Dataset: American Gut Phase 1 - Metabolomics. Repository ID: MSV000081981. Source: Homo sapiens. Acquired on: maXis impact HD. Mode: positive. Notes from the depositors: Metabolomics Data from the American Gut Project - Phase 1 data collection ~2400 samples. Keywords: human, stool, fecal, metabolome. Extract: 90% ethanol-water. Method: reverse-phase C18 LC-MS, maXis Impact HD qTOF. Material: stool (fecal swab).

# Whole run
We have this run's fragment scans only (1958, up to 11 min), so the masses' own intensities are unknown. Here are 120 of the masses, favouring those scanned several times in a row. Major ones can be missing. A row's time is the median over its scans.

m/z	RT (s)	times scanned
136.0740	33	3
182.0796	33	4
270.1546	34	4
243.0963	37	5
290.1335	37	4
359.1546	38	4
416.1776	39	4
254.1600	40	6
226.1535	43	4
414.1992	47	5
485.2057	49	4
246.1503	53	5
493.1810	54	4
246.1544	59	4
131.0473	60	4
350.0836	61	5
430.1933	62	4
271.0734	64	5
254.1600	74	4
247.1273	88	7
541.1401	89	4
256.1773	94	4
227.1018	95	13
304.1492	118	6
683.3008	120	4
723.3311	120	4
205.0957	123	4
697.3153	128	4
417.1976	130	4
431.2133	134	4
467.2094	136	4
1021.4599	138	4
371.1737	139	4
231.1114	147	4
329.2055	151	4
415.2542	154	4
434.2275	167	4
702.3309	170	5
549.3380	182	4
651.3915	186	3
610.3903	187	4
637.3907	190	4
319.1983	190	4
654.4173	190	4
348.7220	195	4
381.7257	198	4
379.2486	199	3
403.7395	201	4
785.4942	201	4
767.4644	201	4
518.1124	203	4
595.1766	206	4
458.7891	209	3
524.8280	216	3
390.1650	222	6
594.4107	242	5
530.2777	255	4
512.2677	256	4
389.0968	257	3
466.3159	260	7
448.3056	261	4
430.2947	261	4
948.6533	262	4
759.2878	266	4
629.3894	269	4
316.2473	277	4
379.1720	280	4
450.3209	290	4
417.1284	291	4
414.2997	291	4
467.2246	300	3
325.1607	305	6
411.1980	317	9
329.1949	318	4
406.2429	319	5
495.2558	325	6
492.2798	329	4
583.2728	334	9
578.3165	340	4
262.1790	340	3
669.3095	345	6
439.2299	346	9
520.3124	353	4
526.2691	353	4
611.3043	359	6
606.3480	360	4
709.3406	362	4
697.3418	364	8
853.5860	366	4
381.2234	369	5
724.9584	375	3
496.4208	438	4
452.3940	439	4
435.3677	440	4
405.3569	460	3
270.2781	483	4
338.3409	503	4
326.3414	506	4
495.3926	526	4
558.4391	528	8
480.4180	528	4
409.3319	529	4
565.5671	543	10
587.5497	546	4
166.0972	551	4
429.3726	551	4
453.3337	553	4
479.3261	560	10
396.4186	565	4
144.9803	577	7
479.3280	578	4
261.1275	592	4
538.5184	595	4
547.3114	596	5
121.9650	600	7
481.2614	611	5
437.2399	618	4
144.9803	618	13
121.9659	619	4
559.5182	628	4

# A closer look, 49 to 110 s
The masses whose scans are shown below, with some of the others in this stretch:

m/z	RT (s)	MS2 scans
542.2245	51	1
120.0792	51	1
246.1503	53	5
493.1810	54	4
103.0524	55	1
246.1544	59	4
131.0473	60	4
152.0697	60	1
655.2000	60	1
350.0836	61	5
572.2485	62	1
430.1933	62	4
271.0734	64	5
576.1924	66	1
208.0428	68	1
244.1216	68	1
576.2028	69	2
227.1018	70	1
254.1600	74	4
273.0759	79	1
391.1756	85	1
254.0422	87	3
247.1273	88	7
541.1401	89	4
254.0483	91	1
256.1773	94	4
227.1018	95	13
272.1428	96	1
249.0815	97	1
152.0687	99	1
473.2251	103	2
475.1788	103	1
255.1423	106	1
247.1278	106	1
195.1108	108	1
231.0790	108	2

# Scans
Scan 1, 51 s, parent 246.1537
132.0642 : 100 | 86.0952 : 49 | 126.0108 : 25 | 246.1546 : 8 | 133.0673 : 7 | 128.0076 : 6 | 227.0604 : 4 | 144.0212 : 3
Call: By mass alone: 86.0952 C5H12N+. Possible markers: 86.0952 (leucine or isoleucine immonium).

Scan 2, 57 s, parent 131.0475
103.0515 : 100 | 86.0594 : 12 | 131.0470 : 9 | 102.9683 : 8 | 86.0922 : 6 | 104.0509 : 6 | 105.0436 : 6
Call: The ion is C9H7O+. A better scan would help confirm this.

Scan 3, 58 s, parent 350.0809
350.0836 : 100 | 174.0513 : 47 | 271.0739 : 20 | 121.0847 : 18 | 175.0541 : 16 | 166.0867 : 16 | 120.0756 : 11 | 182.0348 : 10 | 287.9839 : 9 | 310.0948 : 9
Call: Ion formula probably C14H17NNaO8+. This ion alone may not settle the call.
Assigned peaks:
  m/z 120.0756 C6H11NNa+
  m/z 121.0847 C5H13O3+
  m/z 166.0867 C9H12NO2+
  m/z 174.0513 C8H9NNaO2+
  m/z 350.0836 C14H17NNaO8+ (precursor)

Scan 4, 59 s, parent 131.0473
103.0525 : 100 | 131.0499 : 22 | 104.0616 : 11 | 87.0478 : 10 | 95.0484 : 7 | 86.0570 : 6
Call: The ion is C9H7O+.
Assigned peaks:
  m/z 103.0525 C8H7+ loss of CO
  m/z 131.0499 C9H7O+ (precursor)

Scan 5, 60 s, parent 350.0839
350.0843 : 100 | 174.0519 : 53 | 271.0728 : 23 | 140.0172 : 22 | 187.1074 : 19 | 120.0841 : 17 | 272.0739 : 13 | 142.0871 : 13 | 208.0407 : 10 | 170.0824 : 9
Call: [M+Na]+ of C14H17NO8; a weak lead is Acetaminophen glucuronide, CC(=O)Nc1ccc(OC2OC(C(=O)O)C(O)C(O)C2O)cc1 or something close to it. This ion alone may not settle the call.
Assigned peaks:
  m/z 140.0172 C2H6NO6+
  m/z 142.0871 C7H12NO2+
  m/z 174.0519 C8H9NNaO2+
  m/z 187.1074 C11H16NaO+
  m/z 208.0407 C4H11NNaO7+
  m/z 350.0843 C14H17NNaO8+ (precursor)

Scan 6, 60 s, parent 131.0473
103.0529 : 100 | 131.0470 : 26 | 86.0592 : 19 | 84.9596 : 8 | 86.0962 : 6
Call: The ion is C9H7O+.
Assigned peaks:
  m/z 103.0529 C8H7+ loss of CO
  m/z 131.0470 C9H7O+ (precursor)

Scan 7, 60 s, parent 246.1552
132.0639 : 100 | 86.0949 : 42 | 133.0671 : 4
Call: By mass alone: 86.0949 C5H12N+. Possible markers: 86.0949 (leucine or isoleucine immonium).

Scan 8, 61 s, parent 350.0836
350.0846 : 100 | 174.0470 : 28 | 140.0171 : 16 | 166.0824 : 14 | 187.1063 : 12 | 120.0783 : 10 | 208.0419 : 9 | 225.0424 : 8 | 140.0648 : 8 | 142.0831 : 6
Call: Ion formula probably C14H17NNaO8+. This ion alone may not settle the call.
Assigned peaks:
  m/z 140.0171 C2H6NO6+
  m/z 166.0824 C7H13NNaO2+
  m/z 187.1063 C11H16NaO+
  m/z 350.0846 C14H17NNaO8+ (precursor)

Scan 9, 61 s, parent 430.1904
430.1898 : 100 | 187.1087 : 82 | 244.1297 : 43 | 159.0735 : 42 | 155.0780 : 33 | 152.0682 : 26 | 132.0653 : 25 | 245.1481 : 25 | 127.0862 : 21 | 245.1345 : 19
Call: Unassigned.

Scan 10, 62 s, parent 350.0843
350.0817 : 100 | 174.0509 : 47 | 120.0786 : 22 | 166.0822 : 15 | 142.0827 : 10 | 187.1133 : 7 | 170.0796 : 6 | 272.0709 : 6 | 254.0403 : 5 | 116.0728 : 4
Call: [M+Na]+ of C14H17NO8; a weak lead is Acetaminophen glucuronide, CC(=O)Nc1ccc(OC2OC(C(=O)O)C(O)C(O)C2O)cc1 or something close to it.
Assigned peaks:
  m/z 166.0822 C7H13NNaO2+
  m/z 170.0796 C8H12NO3+
  m/z 174.0509 C8H9NNaO2+
  m/z 350.0817 C14H17NNaO8+ (precursor)
Chance of each structure for C14H17NO8 [M+Na]+:
  0.39 Acetaminophen glucuronide, CC(=O)Nc1ccc(OC2OC(C(=O)O)C(O)C(O)C2O)cc1
  0.61 other

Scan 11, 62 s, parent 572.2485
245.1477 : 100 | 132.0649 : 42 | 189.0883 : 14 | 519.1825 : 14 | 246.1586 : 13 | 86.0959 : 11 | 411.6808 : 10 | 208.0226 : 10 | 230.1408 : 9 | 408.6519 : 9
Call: By mass alone: 86.0959 C5H12N+.

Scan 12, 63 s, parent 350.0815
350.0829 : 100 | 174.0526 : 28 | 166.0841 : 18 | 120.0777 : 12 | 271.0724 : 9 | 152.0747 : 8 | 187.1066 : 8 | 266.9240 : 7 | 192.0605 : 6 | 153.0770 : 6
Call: Ion formula probably C14H17NNaO8+. This ion alone may not settle the call.
Assigned peaks:
  m/z 120.0777 C6H11NNa+
  m/z 187.1066 C11H16NaO+
  m/z 192.0605 C8H11NNaO3+
  m/z 350.0829 C14H17NNaO8+ (precursor)

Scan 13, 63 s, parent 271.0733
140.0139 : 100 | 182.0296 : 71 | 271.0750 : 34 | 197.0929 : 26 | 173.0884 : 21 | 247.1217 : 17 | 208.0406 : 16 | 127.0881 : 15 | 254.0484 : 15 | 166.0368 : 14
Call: [M+H]+ of C11H14N2O4S, probably 3-(Cystein-S-yl)paracetamol, CC(=O)Nc1ccc(O)c(SCC(N)C(=O)O)c1. A better scan would help confirm this.
Assigned peaks:
  m/z 197.0929 C9H13N2O3+ loss of C2H2OS
  m/z 208.0406 C10H10NO2S+ loss of CH5NO2
  m/z 254.0484 C11H12NO4S+ loss of NH3
  m/z 271.0750 C11H15N2O4S+ (precursor)
Chance of each structure for C11H14N2O4S [M+H]+:
  0.72 3-(Cystein-S-yl)paracetamol, CC(=O)Nc1ccc(O)c(SCC(N)C(=O)O)c1
  0.28 other

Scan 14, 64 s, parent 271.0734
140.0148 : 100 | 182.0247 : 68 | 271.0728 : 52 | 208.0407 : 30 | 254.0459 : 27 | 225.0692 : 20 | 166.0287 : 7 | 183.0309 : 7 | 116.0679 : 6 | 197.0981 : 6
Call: [M+H]+ of C11H14N2O4S, probably 3-(Cystein-S-yl)paracetamol, CC(=O)Nc1ccc(O)c(SCC(N)C(=O)O)c1. Likely class: Carboxylic acids and derivatives.
Assigned peaks:
  m/z 116.0679 C5H10NO2+
  m/z 140.0148 C6H6NOS+
  m/z 182.0247 C8H8NO2S+ loss of C3H7NO2
  m/z 208.0407 C10H10NO2S+ loss of CH5NO2
  m/z 225.0692 C10H13N2O2S+ loss of CH2O2
  m/z 254.0459 C11H12NO4S+ loss of NH3
  m/z 271.0728 C11H15N2O4S+ (precursor)
Chance of each structure for C11H14N2O4S [M+H]+:
  0.74 3-(Cystein-S-yl)paracetamol, CC(=O)Nc1ccc(O)c(SCC(N)C(=O)O)c1
  0.26 other

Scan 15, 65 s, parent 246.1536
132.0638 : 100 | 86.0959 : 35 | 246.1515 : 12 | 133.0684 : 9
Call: By mass alone: 86.0959 C5H12N+. Possible markers: 86.0959 (leucine or isoleucine immonium).

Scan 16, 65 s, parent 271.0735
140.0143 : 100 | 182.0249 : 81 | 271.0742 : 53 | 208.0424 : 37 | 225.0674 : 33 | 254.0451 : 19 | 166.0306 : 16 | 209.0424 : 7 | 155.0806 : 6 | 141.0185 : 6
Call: [M+H]+ of C11H14N2O4S, probably 3-(Cystein-S-yl)paracetamol, CC(=O)Nc1ccc(O)c(SCC(N)C(=O)O)c1. Likely class: Carboxylic acids and derivatives.
Assigned peaks:
  m/z 140.0143 C6H6NOS+
  m/z 155.0806 C7H11N2O2+
  m/z 166.0306 C8H8NOS+
  m/z 182.0249 C8H8NO2S+ loss of C3H7NO2
  m/z 208.0424 C10H10NO2S+ loss of CH5NO2
  m/z 225.0674 C10H13N2O2S+ loss of CH2O2
  m/z 254.0451 C11H12NO4S+ loss of NH3
  m/z 271.0742 C11H15N2O4S+ (precursor)
Chance of each structure for C11H14N2O4S [M+H]+:
  0.75 3-(Cystein-S-yl)paracetamol, CC(=O)Nc1ccc(O)c(SCC(N)C(=O)O)c1
  0.25 other

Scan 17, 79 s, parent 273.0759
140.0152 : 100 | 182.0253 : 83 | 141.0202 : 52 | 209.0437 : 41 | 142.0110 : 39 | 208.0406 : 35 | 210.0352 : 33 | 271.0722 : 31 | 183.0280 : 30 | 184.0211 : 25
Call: No annotation.

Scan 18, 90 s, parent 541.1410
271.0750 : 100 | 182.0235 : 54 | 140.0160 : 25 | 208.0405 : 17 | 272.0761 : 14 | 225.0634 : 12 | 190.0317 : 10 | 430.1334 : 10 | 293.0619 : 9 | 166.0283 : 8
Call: The ion is C22H29N4O8S2+. A better scan would help confirm this.
Assigned peaks:
  m/z 208.0405 C10H10NO2S+
  m/z 430.1334 C19H28NO6S2+

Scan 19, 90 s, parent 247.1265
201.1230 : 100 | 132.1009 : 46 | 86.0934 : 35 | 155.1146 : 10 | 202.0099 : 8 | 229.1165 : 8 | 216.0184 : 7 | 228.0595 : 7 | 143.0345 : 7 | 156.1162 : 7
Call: [M+H]+ of C10H18N2O5; a weak lead is aspartylleucine, CC(C)CC(NC(=O)C(N)CC(=O)O)C(=O)O or something close to it. A better scan would help confirm this.
Assigned peaks:
  m/z 132.1009 C6H14NO2+
  m/z 143.0345 C6H7O4+
  m/z 201.1230 C9H17N2O3+ loss of CH2O2
  m/z 229.1165 C10H17N2O4+ loss of H2O

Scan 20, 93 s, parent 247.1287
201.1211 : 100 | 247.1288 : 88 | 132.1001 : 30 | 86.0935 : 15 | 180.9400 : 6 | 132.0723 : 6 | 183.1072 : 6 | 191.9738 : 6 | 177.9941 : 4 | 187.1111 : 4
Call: [M+H]+ of C10H18N2O5; a weak lead is aspartylleucine, CC(C)CC(NC(=O)C(N)CC(=O)O)C(=O)O or something close to it. Likely class: Carboxylic acids and derivatives. A better scan would help confirm this.
Assigned peaks:
  m/z 132.1001 C6H14NO2+
  m/z 201.1211 C9H17N2O3+ loss of CH2O2
  m/z 247.1288 C10H19N2O5+ (precursor)

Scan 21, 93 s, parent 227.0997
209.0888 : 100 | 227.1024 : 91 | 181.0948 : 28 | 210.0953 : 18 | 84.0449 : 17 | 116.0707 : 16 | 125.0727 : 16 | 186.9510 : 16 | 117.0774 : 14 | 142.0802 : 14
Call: Likely formula C10H14N2O4 ([M+H]+, ion C10H15N2O4+). A better scan would help confirm this.
Assigned peaks:
  m/z 84.0449 C4H6NO+
  m/z 116.0707 C5H10NO2+
  m/z 181.0948 C9H13N2O2+ loss of CH2O2
  m/z 209.0888 C10H13N2O3+ loss of H2O
  m/z 227.1024 C10H15N2O4+ (precursor)
Chance of each structure for C10H14N2O4 [M+H]+:
  0.48 PyroGlu-Pro, O=C1CCC(C(=O)N2CCCC2C(=O)O)N1
  0.04 CC1=NC(C(=O)N2CCCC2C(=O)O)CO1
  0.03 Cyclo(Pro-Glu), O=C(O)CCC1NC(=O)C2CCCN2C1=O
  0.45 other

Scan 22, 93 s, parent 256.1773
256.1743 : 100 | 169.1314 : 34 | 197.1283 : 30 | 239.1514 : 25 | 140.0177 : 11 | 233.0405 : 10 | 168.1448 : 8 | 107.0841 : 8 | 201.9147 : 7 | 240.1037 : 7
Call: Ion formula probably C10H26NO6+. A better scan would help confirm this.

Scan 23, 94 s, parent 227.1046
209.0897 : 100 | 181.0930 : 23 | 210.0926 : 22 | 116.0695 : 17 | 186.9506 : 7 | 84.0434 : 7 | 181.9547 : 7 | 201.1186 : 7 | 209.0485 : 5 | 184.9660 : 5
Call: [M+H]+ of C10H14N2O4; a weak lead is Cyclo(Pro-Glu), O=C(O)CCC1NC(=O)C2CCCN2C1=O or something close to it. Likely class: Carboxylic acids and derivatives. A better scan would help confirm this.
Assigned peaks:
  m/z 84.0434 C4H6NO+
  m/z 116.0695 C5H10NO2+
  m/z 209.0897 C10H13N2O3+ loss of H2O

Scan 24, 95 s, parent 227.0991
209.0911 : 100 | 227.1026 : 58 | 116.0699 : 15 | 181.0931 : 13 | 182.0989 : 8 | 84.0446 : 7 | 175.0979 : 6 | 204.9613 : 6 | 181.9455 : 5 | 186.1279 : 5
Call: Precursor loses CH2O2 to 181.0931. By mass alone: 116.0699 C5H10NO2+, 84.0446 C4H6NO+.

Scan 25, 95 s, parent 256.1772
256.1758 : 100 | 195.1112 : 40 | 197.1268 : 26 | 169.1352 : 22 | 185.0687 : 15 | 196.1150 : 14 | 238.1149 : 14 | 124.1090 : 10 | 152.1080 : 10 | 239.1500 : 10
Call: Ion formula probably C10H26NO6+. A better scan would help confirm this.

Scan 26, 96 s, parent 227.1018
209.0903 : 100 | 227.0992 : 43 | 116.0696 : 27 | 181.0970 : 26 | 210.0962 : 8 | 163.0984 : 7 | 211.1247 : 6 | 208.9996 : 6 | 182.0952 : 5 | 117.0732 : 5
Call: [M+H]+ of C10H14N2O4; a weak lead is Cyclo(Pro-Glu), O=C(O)CCC1NC(=O)C2CCCN2C1=O or something close to it. Likely class: Carboxylic acids and derivatives.
Assigned peaks:
  m/z 116.0696 C5H10NO2+
  m/z 181.0970 C9H13N2O2+ loss of CH2O2
  m/z 209.0903 C10H13N2O3+ loss of H2O
  m/z 227.0992 C10H15N2O4+ (precursor)

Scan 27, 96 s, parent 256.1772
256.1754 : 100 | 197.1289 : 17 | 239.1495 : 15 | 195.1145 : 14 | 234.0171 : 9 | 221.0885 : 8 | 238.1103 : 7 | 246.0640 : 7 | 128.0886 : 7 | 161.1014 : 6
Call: Ion formula probably C10H26NO6+. A better scan would help confirm this.

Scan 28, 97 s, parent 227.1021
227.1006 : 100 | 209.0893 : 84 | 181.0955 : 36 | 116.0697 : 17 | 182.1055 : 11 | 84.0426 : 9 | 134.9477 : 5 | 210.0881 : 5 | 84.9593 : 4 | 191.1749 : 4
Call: Likely formula C10H14N2O4 ([M+H]+, ion C10H15N2O4+). Likely class: Carboxylic acids and derivatives.
Assigned peaks:
  m/z 84.0426 C4H6NO+
  m/z 116.0697 C5H10NO2+
  m/z 181.0955 C9H13N2O2+ loss of CH2O2
  m/z 209.0893 C10H13N2O3+ loss of H2O
  m/z 227.1006 C10H15N2O4+ (precursor)
Chance of each structure for C10H14N2O4 [M+H]+:
  0.49 PyroGlu-Pro, O=C1CCC(C(=O)N2CCCC2C(=O)O)N1
  0.05 CC1=NC(C(=O)N2CCCC2C(=O)O)CO1
  0.03 Cyclo(Pro-Glu), O=C(O)CCC1NC(=O)C2CCCN2C1=O
  0.43 other

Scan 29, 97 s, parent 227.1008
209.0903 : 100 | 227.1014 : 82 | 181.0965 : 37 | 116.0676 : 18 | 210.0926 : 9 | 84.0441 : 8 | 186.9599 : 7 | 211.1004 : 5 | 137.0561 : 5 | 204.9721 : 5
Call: [M+H]+ of C10H14N2O4; a weak lead is Cyclo(Pro-Glu), O=C(O)CCC1NC(=O)C2CCCN2C1=O or something close to it. Likely class: Carboxylic acids and derivatives.
Assigned peaks:
  m/z 84.0441 C4H6NO+
  m/z 137.0561 C3H9N2O4+ loss of C7H6
  m/z 181.0965 C9H13N2O2+ loss of CH2O2
  m/z 209.0903 C10H13N2O3+ loss of H2O
  m/z 227.1014 C10H15N2O4+ (precursor)

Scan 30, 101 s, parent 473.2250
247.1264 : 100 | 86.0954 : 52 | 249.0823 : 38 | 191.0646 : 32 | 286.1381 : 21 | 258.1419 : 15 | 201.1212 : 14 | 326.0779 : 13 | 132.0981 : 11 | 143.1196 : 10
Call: By mass alone: 86.0954 C5H12N+. Possible markers: 86.0954 (leucine or isoleucine immonium).

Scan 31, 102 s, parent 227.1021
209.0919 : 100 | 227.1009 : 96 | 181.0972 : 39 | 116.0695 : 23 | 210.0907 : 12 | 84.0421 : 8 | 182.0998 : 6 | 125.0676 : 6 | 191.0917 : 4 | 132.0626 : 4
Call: Likely formula C10H14N2O4 ([M+H]+, ion C10H15N2O4+). Likely class: Carboxylic acids and derivatives.
Assigned peaks:
  m/z 84.0421 C4H6NO+
  m/z 116.0695 C5H10NO2+
  m/z 181.0972 C9H13N2O2+ loss of CH2O2
  m/z 209.0919 C10H13N2O3+ loss of H2O
  m/z 227.1009 C10H15N2O4+ (precursor)
Chance of each structure for C10H14N2O4 [M+H]+:
  0.49 PyroGlu-Pro, O=C1CCC(C(=O)N2CCCC2C(=O)O)N1
  0.05 CC1=NC(C(=O)N2CCCC2C(=O)O)CO1
  0.03 Cyclo(Pro-Glu), O=C(O)CCC1NC(=O)C2CCCN2C1=O
  0.43 other

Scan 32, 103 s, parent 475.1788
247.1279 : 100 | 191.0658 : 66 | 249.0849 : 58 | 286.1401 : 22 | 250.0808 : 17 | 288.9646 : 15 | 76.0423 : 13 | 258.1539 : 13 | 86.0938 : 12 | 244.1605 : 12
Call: [2M+Na]+ of C10H14N2O4; a weak lead is Cyclo(Pro-Glu), O=C(O)CCC1NC(=O)C2CCCN2C1=O or something close to it. Likely class: Carboxylic acids and derivatives. This ion alone may not settle the call.
Assigned peaks:
  m/z 258.1539 C13H21N3NaO+

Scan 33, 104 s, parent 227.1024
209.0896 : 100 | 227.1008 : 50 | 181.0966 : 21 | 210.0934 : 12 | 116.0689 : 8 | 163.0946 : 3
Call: [M+H]+ of C10H14N2O4; a weak lead is Cyclo(Pro-Glu), O=C(O)CCC1NC(=O)C2CCCN2C1=O or something close to it. Likely class: Carboxylic acids and derivatives.
Assigned peaks:
  m/z 116.0689 C5H10NO2+
  m/z 181.0966 C9H13N2O2+ loss of CH2O2
  m/z 209.0896 C10H13N2O3+ loss of H2O
  m/z 227.1008 C10H15N2O4+ (precursor)

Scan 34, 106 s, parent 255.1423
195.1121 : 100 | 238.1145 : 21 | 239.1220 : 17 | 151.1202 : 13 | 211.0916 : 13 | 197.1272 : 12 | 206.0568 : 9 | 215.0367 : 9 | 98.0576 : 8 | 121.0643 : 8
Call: Ion formula probably C11H19N4O3+. A better scan would help confirm this.
Assigned peaks:
  m/z 121.0643 C8H9O+
  m/z 151.1202 C9H15N2+
  m/z 195.1121 C10H15N2O2+ loss of CH4N2O
  m/z 197.1272 C10H17N2O2+ loss of CH2N2O
  m/z 238.1145 C11H16N3O3+ loss of NH3

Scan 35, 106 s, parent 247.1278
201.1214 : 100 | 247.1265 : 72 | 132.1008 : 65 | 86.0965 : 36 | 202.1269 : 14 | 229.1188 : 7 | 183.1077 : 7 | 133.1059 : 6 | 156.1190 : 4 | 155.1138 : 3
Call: Likely formula C10H18N2O5 ([M+H]+, ion C10H19N2O5+).
Assigned peaks:
  m/z 86.0965 C5H12N+
  m/z 132.1008 C6H14NO2+
  m/z 201.1214 C9H17N2O3+ loss of CH2O2
  m/z 229.1188 C10H17N2O4+ loss of H2O
  m/z 247.1265 C10H19N2O5+ (precursor)
Chance of each structure for C10H18N2O5 [M+H]+:
  0.17 beta-Aspartylleucine, CC(C)CC(NC(=O)CC(N)C(=O)O)C(=O)O
  0.11 beta-Asp-Ile, CCC(C)C(NC(=O)CC(N)C(=O)O)C(=O)O
  0.06 Asp-Ile, CCC(C)C(NC(=O)C(N)CC(=O)O)C(=O)O
  0.04 aspartylleucine, CC(C)CC(NC(=O)C(N)CC(=O)O)C(=O)O
  0.62 other

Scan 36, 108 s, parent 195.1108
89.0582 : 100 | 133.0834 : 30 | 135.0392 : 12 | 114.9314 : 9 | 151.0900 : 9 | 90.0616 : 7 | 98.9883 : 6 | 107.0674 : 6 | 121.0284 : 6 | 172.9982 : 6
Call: Ion formula probably C10H15N2O2+. A better scan would help confirm this.
Assigned peaks:
  m/z 121.0284 C7H5O2+ loss of C3H10N2
Chance of each structure for C10H14N2O2 [M+H]+:
  0.12 O=C1C2CCCN2C(=O)C2CCCN12
  0.88 other

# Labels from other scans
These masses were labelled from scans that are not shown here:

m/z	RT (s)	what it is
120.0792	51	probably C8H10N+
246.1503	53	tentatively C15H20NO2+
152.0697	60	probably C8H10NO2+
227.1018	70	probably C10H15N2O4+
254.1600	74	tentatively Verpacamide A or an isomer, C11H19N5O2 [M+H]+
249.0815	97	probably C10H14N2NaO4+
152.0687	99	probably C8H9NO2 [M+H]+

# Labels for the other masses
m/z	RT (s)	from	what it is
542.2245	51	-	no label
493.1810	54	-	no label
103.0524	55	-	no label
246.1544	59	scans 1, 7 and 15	no label
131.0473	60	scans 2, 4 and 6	probably C9H7O+
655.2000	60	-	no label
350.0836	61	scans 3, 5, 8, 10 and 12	tentatively Acetaminophen glucuronide or an isomer, C14H17NO8 [M+Na]+
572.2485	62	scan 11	no label
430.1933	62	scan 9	no label
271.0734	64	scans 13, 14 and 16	likely 3-(Cystein-S-yl)paracetamol, C11H14N2O4S [M+H]+
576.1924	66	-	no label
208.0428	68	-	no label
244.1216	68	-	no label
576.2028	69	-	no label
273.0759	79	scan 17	no label
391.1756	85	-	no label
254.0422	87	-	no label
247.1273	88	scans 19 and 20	tentatively aspartylleucine or an isomer, C10H18N2O5 [M+H]+
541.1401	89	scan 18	probably C22H29N4O8S2+
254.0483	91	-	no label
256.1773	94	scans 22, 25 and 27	tentatively C10H26NO6+
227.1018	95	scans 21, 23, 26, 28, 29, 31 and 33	tentatively Cyclo(Pro-Glu) or an isomer, C10H14N2O4 [M+H]+
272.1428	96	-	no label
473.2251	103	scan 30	no label
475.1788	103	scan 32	tentatively Cyclo(Pro-Glu) or an isomer, C10H14N2O4 [2M+Na]+
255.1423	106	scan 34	tentatively C11H19N4O3+
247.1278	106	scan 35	probably C10H18N2O5 [M+H]+
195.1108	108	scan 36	tentatively C10H15N2O2+
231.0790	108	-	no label